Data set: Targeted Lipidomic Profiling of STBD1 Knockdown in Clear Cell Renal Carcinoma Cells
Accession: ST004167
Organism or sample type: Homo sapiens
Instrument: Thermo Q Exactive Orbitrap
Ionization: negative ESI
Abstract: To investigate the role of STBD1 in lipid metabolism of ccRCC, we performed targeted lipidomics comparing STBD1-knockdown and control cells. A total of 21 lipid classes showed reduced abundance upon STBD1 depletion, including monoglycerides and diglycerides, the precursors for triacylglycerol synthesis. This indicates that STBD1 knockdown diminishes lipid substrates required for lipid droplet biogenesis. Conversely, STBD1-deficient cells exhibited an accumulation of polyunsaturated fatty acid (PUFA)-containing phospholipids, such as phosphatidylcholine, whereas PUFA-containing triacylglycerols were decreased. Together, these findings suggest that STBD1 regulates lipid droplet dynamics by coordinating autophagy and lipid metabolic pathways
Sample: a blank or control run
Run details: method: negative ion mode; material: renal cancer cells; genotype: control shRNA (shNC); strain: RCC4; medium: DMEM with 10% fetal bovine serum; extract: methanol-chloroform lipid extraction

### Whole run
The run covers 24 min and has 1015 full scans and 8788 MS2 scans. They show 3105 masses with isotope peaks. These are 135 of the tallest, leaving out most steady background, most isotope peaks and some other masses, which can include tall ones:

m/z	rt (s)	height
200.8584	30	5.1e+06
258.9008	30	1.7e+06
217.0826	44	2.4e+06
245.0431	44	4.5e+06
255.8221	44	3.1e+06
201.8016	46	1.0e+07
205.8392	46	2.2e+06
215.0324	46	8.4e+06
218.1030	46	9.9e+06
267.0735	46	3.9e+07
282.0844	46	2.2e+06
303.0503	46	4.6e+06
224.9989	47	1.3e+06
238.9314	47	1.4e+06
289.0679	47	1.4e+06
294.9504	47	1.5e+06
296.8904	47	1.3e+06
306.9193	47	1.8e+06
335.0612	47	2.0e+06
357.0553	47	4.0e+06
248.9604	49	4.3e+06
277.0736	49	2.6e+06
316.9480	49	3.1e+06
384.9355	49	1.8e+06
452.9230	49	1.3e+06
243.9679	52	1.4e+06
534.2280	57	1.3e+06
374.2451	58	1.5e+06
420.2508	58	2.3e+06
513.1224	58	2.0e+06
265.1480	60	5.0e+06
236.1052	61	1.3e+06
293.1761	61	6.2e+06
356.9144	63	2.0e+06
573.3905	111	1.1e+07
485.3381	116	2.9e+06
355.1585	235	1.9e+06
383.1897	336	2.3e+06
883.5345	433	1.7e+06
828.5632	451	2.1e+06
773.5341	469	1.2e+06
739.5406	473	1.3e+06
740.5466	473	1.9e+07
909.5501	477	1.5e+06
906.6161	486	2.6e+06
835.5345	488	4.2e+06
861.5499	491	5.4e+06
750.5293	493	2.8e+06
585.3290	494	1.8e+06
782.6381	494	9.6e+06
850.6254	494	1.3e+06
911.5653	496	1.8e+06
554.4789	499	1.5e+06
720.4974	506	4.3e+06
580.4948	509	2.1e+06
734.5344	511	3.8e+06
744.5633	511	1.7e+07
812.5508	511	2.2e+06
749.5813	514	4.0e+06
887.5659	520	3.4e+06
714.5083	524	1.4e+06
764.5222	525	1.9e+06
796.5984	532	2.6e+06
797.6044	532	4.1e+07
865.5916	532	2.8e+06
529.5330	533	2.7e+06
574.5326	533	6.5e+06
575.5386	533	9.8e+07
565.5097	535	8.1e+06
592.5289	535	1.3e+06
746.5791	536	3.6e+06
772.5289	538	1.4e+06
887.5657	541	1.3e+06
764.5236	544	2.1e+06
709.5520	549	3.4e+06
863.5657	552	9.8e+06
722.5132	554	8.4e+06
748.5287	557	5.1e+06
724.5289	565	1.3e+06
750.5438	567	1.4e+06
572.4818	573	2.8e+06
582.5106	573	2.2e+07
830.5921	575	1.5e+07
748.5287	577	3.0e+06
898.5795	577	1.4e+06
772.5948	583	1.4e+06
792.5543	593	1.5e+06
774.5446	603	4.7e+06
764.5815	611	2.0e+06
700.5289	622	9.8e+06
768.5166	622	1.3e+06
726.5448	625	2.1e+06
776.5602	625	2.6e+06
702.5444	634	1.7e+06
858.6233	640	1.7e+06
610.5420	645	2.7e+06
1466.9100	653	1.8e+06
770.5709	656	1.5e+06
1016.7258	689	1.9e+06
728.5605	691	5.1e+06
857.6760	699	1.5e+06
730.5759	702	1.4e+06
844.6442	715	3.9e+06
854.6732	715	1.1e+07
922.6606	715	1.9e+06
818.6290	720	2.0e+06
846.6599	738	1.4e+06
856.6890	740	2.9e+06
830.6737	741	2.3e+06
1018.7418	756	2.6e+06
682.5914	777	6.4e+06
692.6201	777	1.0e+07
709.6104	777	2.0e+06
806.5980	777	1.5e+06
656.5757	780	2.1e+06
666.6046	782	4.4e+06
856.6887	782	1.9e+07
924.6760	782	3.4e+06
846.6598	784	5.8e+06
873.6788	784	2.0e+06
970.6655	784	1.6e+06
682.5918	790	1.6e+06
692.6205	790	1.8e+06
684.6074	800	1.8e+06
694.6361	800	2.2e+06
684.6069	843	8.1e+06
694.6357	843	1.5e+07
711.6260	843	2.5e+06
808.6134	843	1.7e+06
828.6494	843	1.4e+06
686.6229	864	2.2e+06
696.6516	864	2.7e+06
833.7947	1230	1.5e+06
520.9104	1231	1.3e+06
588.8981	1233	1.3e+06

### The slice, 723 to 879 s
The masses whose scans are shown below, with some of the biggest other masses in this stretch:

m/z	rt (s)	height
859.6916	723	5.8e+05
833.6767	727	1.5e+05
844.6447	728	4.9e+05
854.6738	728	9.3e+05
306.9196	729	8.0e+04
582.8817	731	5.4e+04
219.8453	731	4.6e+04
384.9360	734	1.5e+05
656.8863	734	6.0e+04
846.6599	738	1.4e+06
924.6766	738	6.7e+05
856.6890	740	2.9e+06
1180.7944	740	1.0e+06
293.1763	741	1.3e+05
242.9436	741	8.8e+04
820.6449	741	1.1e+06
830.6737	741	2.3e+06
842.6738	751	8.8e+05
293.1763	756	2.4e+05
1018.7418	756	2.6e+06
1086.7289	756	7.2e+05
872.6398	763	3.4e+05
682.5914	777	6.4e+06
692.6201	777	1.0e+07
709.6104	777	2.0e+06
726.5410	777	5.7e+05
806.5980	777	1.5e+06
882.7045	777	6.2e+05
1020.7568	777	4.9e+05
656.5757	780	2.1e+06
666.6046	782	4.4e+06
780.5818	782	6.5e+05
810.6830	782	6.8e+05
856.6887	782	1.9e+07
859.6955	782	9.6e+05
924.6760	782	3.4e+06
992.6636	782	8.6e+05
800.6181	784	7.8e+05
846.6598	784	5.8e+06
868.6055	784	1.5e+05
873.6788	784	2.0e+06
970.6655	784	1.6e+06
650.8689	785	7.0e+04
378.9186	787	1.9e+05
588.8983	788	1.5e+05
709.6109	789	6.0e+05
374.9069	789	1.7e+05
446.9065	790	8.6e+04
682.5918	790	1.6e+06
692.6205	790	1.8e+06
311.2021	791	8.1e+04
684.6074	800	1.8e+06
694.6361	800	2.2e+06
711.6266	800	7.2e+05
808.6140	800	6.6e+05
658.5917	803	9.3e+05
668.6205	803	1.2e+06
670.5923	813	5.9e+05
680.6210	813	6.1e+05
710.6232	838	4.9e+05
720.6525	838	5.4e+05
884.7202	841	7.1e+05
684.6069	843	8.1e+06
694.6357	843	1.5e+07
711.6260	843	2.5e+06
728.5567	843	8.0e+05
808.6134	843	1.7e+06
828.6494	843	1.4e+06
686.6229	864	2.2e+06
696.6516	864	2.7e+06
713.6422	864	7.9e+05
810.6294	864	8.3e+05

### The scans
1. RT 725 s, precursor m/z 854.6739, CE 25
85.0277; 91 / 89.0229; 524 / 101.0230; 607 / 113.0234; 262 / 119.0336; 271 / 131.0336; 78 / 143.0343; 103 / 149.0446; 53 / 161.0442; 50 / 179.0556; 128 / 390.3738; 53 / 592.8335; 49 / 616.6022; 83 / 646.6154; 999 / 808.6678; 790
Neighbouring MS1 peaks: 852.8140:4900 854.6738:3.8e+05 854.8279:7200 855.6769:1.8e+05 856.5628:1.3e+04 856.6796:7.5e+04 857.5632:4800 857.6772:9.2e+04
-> The ion is C49H92NO10-. (p = 1.00).
Peaks:
- 808.6678: C48H90NO8- (loss of CH2O2)
- 646.6154: C42H80NO3-
- 616.6022: C41H78NO2-
- 390.3738: C26H48NO-
- 179.0556: C6H11O6-
- 149.0446: C5H9O5-
- 143.0343: C6H7O4-

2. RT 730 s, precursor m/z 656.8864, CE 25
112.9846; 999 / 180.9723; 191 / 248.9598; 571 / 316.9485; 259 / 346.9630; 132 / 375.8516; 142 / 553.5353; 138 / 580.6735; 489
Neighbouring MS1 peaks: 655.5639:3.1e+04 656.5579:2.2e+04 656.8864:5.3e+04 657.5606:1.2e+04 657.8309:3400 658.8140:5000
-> Likely inorganic or metal-containing ion. (p = 0.80)

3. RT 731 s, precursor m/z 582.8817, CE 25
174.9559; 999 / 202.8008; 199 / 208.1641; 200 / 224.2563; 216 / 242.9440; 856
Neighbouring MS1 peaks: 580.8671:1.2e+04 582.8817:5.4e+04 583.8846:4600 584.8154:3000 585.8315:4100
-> Likely inorganic or metal-containing ion. (p = 0.65)

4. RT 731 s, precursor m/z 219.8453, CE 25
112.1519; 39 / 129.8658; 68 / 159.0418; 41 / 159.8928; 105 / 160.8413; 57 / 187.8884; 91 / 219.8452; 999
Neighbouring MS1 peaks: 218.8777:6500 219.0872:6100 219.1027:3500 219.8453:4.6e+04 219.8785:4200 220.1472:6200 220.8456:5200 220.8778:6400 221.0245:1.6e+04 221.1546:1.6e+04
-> Likely inorganic or metal-containing ion. (p = 0.80)

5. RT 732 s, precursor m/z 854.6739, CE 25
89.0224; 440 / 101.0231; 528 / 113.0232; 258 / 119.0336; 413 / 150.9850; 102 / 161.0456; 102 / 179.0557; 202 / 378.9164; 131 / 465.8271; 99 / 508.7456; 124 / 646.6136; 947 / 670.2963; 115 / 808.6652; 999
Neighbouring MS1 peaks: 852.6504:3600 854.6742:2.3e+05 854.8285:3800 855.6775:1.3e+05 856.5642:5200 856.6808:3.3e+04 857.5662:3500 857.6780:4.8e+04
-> The ion is C49H92NO10-. (p = 1.00).
Peaks:
- 808.6652: C48H90NO8- (loss of CH2O2)
- 646.6136: C42H80NO3-
- 179.0557: C6H11O6-
- 161.0456: C6H9O5-

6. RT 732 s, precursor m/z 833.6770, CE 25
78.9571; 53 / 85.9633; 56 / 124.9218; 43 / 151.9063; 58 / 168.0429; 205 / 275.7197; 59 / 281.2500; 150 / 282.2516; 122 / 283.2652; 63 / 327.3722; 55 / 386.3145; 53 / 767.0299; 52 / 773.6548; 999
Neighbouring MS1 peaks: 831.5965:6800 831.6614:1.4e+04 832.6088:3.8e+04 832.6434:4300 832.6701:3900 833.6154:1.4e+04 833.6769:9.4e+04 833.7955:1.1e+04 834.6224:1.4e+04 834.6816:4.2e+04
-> Fragments are those of a sphingomyelin. Mass fits SM 40:0;O2, C45H93N2O6P, as [M+HCOO]-.
Peaks:
- 773.6548: C44H90N2O6P- (loss of C2H4O2)
- 168.0429: C4H11NO4P-

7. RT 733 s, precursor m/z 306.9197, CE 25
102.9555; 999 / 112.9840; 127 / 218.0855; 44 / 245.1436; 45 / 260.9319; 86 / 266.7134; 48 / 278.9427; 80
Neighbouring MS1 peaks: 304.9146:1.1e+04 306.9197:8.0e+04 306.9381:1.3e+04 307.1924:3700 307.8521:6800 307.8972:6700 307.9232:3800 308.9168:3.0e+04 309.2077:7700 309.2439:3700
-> Probably not a sample metabolite as such: salt cluster ion, C4O4ClF6Na2-. (p = 0.94)

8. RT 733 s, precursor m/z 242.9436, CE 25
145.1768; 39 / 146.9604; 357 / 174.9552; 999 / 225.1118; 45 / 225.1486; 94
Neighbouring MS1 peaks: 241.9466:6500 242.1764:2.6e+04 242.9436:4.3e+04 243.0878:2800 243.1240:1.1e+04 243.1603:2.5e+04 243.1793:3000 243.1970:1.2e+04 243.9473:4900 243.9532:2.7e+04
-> Likely inorganic or metal-containing ion. (p = 0.80) The spectrum may be mixed.

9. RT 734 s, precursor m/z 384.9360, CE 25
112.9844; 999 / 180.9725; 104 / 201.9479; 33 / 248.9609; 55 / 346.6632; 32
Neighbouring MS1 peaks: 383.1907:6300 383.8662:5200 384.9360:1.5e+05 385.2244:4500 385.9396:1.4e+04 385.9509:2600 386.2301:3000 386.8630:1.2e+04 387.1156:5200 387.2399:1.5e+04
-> Probably not a sample metabolite as such: salt cluster ion, C6O6F9Na2-. (p = 0.96)

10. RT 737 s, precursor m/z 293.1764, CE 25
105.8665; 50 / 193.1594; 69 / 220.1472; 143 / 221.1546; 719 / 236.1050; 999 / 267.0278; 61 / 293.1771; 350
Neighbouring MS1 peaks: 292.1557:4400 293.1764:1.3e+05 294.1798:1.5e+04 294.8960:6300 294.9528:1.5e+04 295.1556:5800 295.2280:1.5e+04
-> C17H25O4-; most likely C17H26O4 as [M-H]-. No structure assigned. (p = 0.98).
Ranked candidates for C17H26O4 [M-H]-:
- CC(C)(C)C1=CC(O)(CCC(=O)O)C=C(C(C)(C)C)C1=O: 0.37
- CCOC(=O)C1=CC(O)(C(C)(C)C)C(=O)C(C(C)(C)C)=C1: 0.04
- (3,5-ditert-butyl-4-hydroxyphenyl) 3-hydroxypropanoate, CC(C)(C)c1cc(OC(=O)CCO)cc(C(C)(C)C)c1O: 0.04
- not listed: 0.55
Peaks:
- 293.1771: precursor
- 236.1050: C13H16O4-•
- 221.1546: C14H21O2- (loss of C3H4O2)
- 220.1472: C14H20O2-•
- 193.1594: C13H21O- (loss of C4H4O3)

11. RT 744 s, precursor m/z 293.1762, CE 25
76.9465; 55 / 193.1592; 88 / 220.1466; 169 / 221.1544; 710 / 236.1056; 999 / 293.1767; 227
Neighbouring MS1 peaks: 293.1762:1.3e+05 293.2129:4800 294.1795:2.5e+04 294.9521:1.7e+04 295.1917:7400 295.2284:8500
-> The ion is C17H25O4-. (p = 1.00).
Peaks:
- 293.1767: precursor
- 236.1056: C13H16O4-•
- 221.1544: C14H21O2- (loss of C3H4O2)
- 220.1466: C14H20O2-•
- 193.1592: C13H21O- (loss of C4H4O3)

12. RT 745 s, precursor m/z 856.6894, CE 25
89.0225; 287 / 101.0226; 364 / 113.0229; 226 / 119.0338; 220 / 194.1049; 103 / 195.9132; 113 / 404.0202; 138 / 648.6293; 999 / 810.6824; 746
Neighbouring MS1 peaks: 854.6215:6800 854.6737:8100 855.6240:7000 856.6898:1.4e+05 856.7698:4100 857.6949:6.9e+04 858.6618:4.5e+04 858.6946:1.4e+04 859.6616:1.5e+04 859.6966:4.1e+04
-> The ion is C49H94NO10-. (p = 0.99).
Peaks:
- 810.6824: C48H92NO8- (loss of CH2O2)
- 648.6293: C42H82NO3-

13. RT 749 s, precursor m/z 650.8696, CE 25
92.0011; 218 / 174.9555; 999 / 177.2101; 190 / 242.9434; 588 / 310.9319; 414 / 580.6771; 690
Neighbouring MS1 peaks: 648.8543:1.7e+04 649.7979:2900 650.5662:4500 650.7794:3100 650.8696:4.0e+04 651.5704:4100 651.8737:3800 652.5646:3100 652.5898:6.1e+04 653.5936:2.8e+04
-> Likely inorganic or metal-containing ion. A better scan would help confirm this. (p = 0.78)

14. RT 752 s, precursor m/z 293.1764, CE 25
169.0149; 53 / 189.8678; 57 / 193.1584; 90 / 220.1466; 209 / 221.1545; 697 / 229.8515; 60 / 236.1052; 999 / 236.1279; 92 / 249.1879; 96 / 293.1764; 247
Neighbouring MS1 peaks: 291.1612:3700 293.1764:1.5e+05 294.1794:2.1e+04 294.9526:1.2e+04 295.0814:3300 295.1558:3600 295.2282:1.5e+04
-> C17H25O4-; most likely C17H26O4 as [M-H]-. No structure assigned. (p = 0.97).
Ranked candidates for C17H26O4 [M-H]-:
- CC(C)(C)C1=CC(O)(CCC(=O)O)C=C(C(C)(C)C)C1=O: 0.36
- CCOC(=O)C1=CC(O)(C(C)(C)C)C(=O)C(C(C)(C)C)=C1: 0.04
- (3,5-ditert-butyl-4-hydroxyphenyl) 3-hydroxypropanoate, CC(C)(C)c1cc(OC(=O)CCO)cc(C(C)(C)C)c1O: 0.04
- not listed: 0.56
Peaks:
- 293.1764: precursor
- 236.1052: C13H16O4-•
- 221.1545: C14H21O2- (loss of C3H4O2)
- 220.1466: C14H20O2-•

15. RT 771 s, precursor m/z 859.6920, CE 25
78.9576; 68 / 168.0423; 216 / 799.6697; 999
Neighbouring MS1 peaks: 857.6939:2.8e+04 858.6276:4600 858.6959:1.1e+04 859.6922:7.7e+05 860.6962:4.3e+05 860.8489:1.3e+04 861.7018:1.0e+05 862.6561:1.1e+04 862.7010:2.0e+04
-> C48H96N2O8P-; most likely C47H95N2O6P as [M+HCOO]-. No structure assigned. (p = 0.90).
Peaks:
- 799.6697: C46H92N2O6P- (loss of C2H4O2)
- 168.0423: C4H11NO4P-

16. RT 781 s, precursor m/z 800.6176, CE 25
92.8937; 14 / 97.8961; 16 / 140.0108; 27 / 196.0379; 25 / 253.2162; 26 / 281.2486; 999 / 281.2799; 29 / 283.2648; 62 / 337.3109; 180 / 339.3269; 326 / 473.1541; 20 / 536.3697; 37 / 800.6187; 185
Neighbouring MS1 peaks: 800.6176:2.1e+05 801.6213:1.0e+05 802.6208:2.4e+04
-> Fragments are those of a phosphatidylethanolamine. Mass fits PE 18:1_22:0, C45H88NO8P, as [M-H]-.
Peaks:
- 800.6187: precursor
- 339.3269: C22H43O2-
- 337.3109: C22H41O2-
- 283.2648: C18H35O2-
- 281.2486: C18H33O2-

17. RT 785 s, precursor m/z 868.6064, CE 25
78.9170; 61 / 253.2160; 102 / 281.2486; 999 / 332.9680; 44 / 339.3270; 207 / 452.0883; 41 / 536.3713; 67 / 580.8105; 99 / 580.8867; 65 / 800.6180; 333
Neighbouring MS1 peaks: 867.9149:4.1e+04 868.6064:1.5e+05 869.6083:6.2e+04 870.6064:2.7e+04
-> Appears at about the same time as scan 16, and the two masses fit one molecule, C45H88NO8P, as [M-H]- there and [M-H+HCOONa]- here. Tentatively the lipid PE 40:1 (C45H88NO8P, [M-H+HCOONa]-). This ion alone may not settle the call. (p = 0.54).
Peaks:
- 800.6180: C45H87NO8P- (loss of CHNaO2)
- 536.3713: C27H55NO7P-
- 339.3270: C22H43O2-
- 281.2486: C18H33O2-

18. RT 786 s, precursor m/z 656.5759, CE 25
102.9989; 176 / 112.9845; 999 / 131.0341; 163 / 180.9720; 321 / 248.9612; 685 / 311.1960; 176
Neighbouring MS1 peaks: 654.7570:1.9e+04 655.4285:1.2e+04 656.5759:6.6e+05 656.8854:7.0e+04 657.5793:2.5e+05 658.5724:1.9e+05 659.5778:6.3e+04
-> Ion formula probably C40H79ClNO3-. This ion alone may not settle the call. Much of the strong signal is not assigned to this ion.

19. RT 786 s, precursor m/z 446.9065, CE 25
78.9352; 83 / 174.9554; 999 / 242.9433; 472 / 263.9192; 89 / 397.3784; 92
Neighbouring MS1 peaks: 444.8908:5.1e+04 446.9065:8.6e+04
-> Likely inorganic or metal-containing ion. (p = 0.65)

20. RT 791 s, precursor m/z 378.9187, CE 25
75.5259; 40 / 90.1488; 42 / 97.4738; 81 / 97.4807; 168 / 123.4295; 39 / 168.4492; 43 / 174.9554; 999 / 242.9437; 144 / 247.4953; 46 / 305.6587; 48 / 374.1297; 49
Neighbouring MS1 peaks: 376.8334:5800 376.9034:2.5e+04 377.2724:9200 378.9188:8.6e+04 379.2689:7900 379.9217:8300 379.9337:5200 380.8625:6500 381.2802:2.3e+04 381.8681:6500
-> Likely inorganic or metal-containing ion. A better scan would help confirm this. (p = 0.78)

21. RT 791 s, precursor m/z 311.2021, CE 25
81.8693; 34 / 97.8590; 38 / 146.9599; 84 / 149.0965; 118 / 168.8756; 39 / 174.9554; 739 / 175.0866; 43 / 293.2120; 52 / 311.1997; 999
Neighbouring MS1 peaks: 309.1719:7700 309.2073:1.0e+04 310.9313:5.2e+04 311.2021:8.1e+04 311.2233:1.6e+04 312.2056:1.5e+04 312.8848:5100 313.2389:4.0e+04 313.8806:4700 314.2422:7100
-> Ion formula probably C21H27O2-.

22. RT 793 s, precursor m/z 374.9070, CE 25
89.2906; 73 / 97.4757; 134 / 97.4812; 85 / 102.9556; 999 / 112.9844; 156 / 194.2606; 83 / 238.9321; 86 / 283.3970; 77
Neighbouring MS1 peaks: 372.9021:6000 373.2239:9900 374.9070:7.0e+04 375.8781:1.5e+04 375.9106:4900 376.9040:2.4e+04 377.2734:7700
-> Probably not a sample metabolite as such: salt cluster ion, C5H5O10ClNa5-. A better scan would help confirm this. (p = 0.95)

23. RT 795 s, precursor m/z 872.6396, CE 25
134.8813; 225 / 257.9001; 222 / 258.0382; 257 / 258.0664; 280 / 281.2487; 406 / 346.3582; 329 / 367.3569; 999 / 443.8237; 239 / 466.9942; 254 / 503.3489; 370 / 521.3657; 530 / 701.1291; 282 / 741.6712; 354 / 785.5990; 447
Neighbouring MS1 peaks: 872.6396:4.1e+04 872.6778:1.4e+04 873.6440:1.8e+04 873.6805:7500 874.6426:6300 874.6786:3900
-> The ion is C48H91NO10P-.

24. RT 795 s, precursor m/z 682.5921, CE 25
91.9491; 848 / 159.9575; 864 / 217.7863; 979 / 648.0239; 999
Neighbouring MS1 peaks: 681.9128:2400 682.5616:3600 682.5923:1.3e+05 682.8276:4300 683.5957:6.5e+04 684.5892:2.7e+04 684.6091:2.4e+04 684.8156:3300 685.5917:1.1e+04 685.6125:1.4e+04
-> Likely inorganic or metal-containing ion. (p = 0.65)

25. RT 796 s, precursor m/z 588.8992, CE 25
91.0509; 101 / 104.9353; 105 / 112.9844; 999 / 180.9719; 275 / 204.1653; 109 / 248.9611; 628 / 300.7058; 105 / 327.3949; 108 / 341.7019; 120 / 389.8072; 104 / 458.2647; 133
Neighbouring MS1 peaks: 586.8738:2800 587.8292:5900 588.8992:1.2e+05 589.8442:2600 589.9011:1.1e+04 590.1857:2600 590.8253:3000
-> Likely inorganic or metal-containing ion. (p = 0.80)

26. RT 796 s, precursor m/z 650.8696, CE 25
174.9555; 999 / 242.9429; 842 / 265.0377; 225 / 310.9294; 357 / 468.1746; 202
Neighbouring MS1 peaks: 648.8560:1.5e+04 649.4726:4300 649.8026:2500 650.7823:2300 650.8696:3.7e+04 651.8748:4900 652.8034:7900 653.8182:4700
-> Likely inorganic or metal-containing ion. A better scan would help confirm this. (p = 0.78)

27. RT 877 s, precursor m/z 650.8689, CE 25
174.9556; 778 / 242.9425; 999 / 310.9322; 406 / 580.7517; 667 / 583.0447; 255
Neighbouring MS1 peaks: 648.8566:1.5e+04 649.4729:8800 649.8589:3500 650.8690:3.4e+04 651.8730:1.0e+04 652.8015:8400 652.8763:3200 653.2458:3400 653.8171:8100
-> Likely inorganic or metal-containing ion. (p = 0.80)

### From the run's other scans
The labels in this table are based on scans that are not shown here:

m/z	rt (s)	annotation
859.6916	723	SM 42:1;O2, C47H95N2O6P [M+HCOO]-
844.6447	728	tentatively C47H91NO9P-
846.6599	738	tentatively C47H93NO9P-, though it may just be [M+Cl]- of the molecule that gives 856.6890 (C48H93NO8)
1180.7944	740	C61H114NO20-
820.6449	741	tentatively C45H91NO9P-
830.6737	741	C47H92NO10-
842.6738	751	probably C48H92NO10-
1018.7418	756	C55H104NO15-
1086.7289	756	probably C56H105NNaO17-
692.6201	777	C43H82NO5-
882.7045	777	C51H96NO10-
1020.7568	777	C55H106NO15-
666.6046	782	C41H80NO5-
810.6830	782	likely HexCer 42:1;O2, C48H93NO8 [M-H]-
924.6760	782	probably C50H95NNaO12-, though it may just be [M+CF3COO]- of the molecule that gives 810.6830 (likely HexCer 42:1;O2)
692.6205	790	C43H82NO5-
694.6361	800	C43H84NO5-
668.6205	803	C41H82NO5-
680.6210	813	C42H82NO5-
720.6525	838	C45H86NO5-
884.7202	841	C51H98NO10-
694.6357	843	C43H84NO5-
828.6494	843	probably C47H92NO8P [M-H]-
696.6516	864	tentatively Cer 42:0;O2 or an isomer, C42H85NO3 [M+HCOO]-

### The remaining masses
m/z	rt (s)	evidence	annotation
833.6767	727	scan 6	SM 40:0;O2, C45H93N2O6P [M+HCOO]-
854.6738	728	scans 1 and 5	C49H92NO10-
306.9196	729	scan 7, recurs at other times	probably a salt cluster ion (perhaps background, or a peak's tail)
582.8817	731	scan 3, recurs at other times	probably an inorganic or metal-containing ion (perhaps background, or a peak's tail)
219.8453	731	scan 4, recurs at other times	probably an inorganic or metal-containing ion (perhaps background, or a peak's tail)
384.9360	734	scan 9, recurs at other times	probably a salt cluster ion (perhaps background, or a peak's tail)
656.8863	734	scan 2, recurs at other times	probably an inorganic or metal-containing ion (perhaps background, or a peak's tail)
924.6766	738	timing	probably [M+HCOO+HCOONa]- of the molecule that gives 856.6890 (C48H93NO8)
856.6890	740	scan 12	C49H94NO10-, which with 924.6766 fits [M+HCOO]- of C48H93NO8
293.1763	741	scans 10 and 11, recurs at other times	probably C17H26O4 [M-H]- (perhaps background, or a peak's tail)
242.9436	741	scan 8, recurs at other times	probably an inorganic or metal-containing ion (perhaps background, or a peak's tail)
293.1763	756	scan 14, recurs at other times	probably C17H26O4 [M-H]- (perhaps background, or a peak's tail)
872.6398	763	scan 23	probably C48H91NO10P-
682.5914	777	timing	probably [M+Cl]- of the molecule that gives 692.6201 (C42H81NO3)
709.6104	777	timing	probably [M+NO3]- of the molecule that gives 692.6201 (C42H81NO3)
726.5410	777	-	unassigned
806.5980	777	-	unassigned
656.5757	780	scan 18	tentatively C40H79ClNO3- (the spectrum may be mixed)
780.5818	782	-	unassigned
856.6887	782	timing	probably [M+HCOO]- of the molecule that gives 810.6830 (likely HexCer 42:1;O2)
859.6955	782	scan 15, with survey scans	probably an isotope peak of 856.6887, and not the ion that its scan alone suggests
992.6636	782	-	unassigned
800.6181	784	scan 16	PE 18:1_22:0, C45H88NO8P [M-H]-
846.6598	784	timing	probably [M+Cl]- of the molecule that gives 810.6830 (likely HexCer 42:1;O2)
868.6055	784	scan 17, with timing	probably [M-H+HCOONa]- of the molecule that gives 800.6181 (PE 18:1_22:0)
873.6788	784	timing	probably [M+NO3]- of the molecule that gives 810.6830 (likely HexCer 42:1;O2)
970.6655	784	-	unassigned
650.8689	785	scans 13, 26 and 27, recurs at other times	probably an inorganic or metal-containing ion (perhaps background, or a peak's tail)
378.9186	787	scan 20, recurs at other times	probably an inorganic or metal-containing ion (perhaps background, or a peak's tail)
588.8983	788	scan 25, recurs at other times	probably an inorganic or metal-containing ion (perhaps background, or a peak's tail)
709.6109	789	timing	probably [M+NO3]- of the molecule that gives 692.6205 (C42H81NO3)
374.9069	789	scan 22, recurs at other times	probably a salt cluster ion (perhaps background, or a peak's tail)
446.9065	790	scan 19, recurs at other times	probably an inorganic or metal-containing ion (perhaps background, or a peak's tail)
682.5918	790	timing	probably [M+Cl]- of the molecule that gives 692.6205 (C42H81NO3)
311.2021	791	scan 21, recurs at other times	tentatively C21H27O2- (perhaps background, or a peak's tail)
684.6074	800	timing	probably [M+Cl]- of the molecule that gives 694.6361 (C42H83NO3)
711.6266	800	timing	probably [M+NO3]- of the molecule that gives 694.6361 (C42H83NO3)
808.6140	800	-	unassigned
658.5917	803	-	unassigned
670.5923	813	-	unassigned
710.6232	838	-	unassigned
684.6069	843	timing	probably [M+Cl]- of the molecule that gives 694.6357 (C42H83NO3)
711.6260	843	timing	probably [M+NO3]- of the molecule that gives 694.6357 (C42H83NO3)
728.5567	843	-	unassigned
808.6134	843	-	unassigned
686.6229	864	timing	probably [M+Cl]- of the molecule that gives 696.6516 (tentatively Cer 42:0;O2 or an isomer)
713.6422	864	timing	probably [M+NO3]- of the molecule that gives 696.6516 (tentatively Cer 42:0;O2 or an isomer)
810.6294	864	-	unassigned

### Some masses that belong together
- At 740 s, 2 masses probably come from one molecule, C48H93NO8: 856.6890 [M+HCOO]- and 924.6766 [M+HCOO+HCOONa]-.
- At 777 s, 3 masses probably come from one molecule, C42H81NO3: 692.6201 [M+HCOO]-, 682.5914 [M+Cl]- and 709.6104 [M+NO3]-.
- At 782 s, 4 masses probably come from one molecule, likely HexCer 42:1;O2 (C48H93NO8): 810.6830 [M-H]-, 856.6887 [M+HCOO]-, 846.6598 [M+Cl]- and 873.6788 [M+NO3]-.
- At 784 s, 2 masses probably come from one molecule, PE 18:1_22:0 (C45H88NO8P): 800.6181 [M-H]- and 868.6055 [M-H+HCOONa]-.
- At 790 s, 3 masses probably come from one molecule, C42H81NO3: 692.6205 [M+HCOO]-, 682.5918 [M+Cl]- and 709.6109 [M+NO3]-.
- At 800 s, 3 masses probably come from one molecule, C42H83NO3: 694.6361 [M+HCOO]-, 684.6074 [M+Cl]- and 711.6266 [M+NO3]-.
- At 843 s, 3 masses probably come from one molecule, C42H83NO3: 694.6357 [M+HCOO]-, 684.6069 [M+Cl]- and 711.6260 [M+NO3]-.
- At 864 s, 3 masses probably come from one molecule, tentatively Cer 42:0;O2 or an isomer (C42H85NO3): 696.6516 [M+HCOO]-, 686.6229 [M+Cl]- and 713.6422 [M+NO3]-.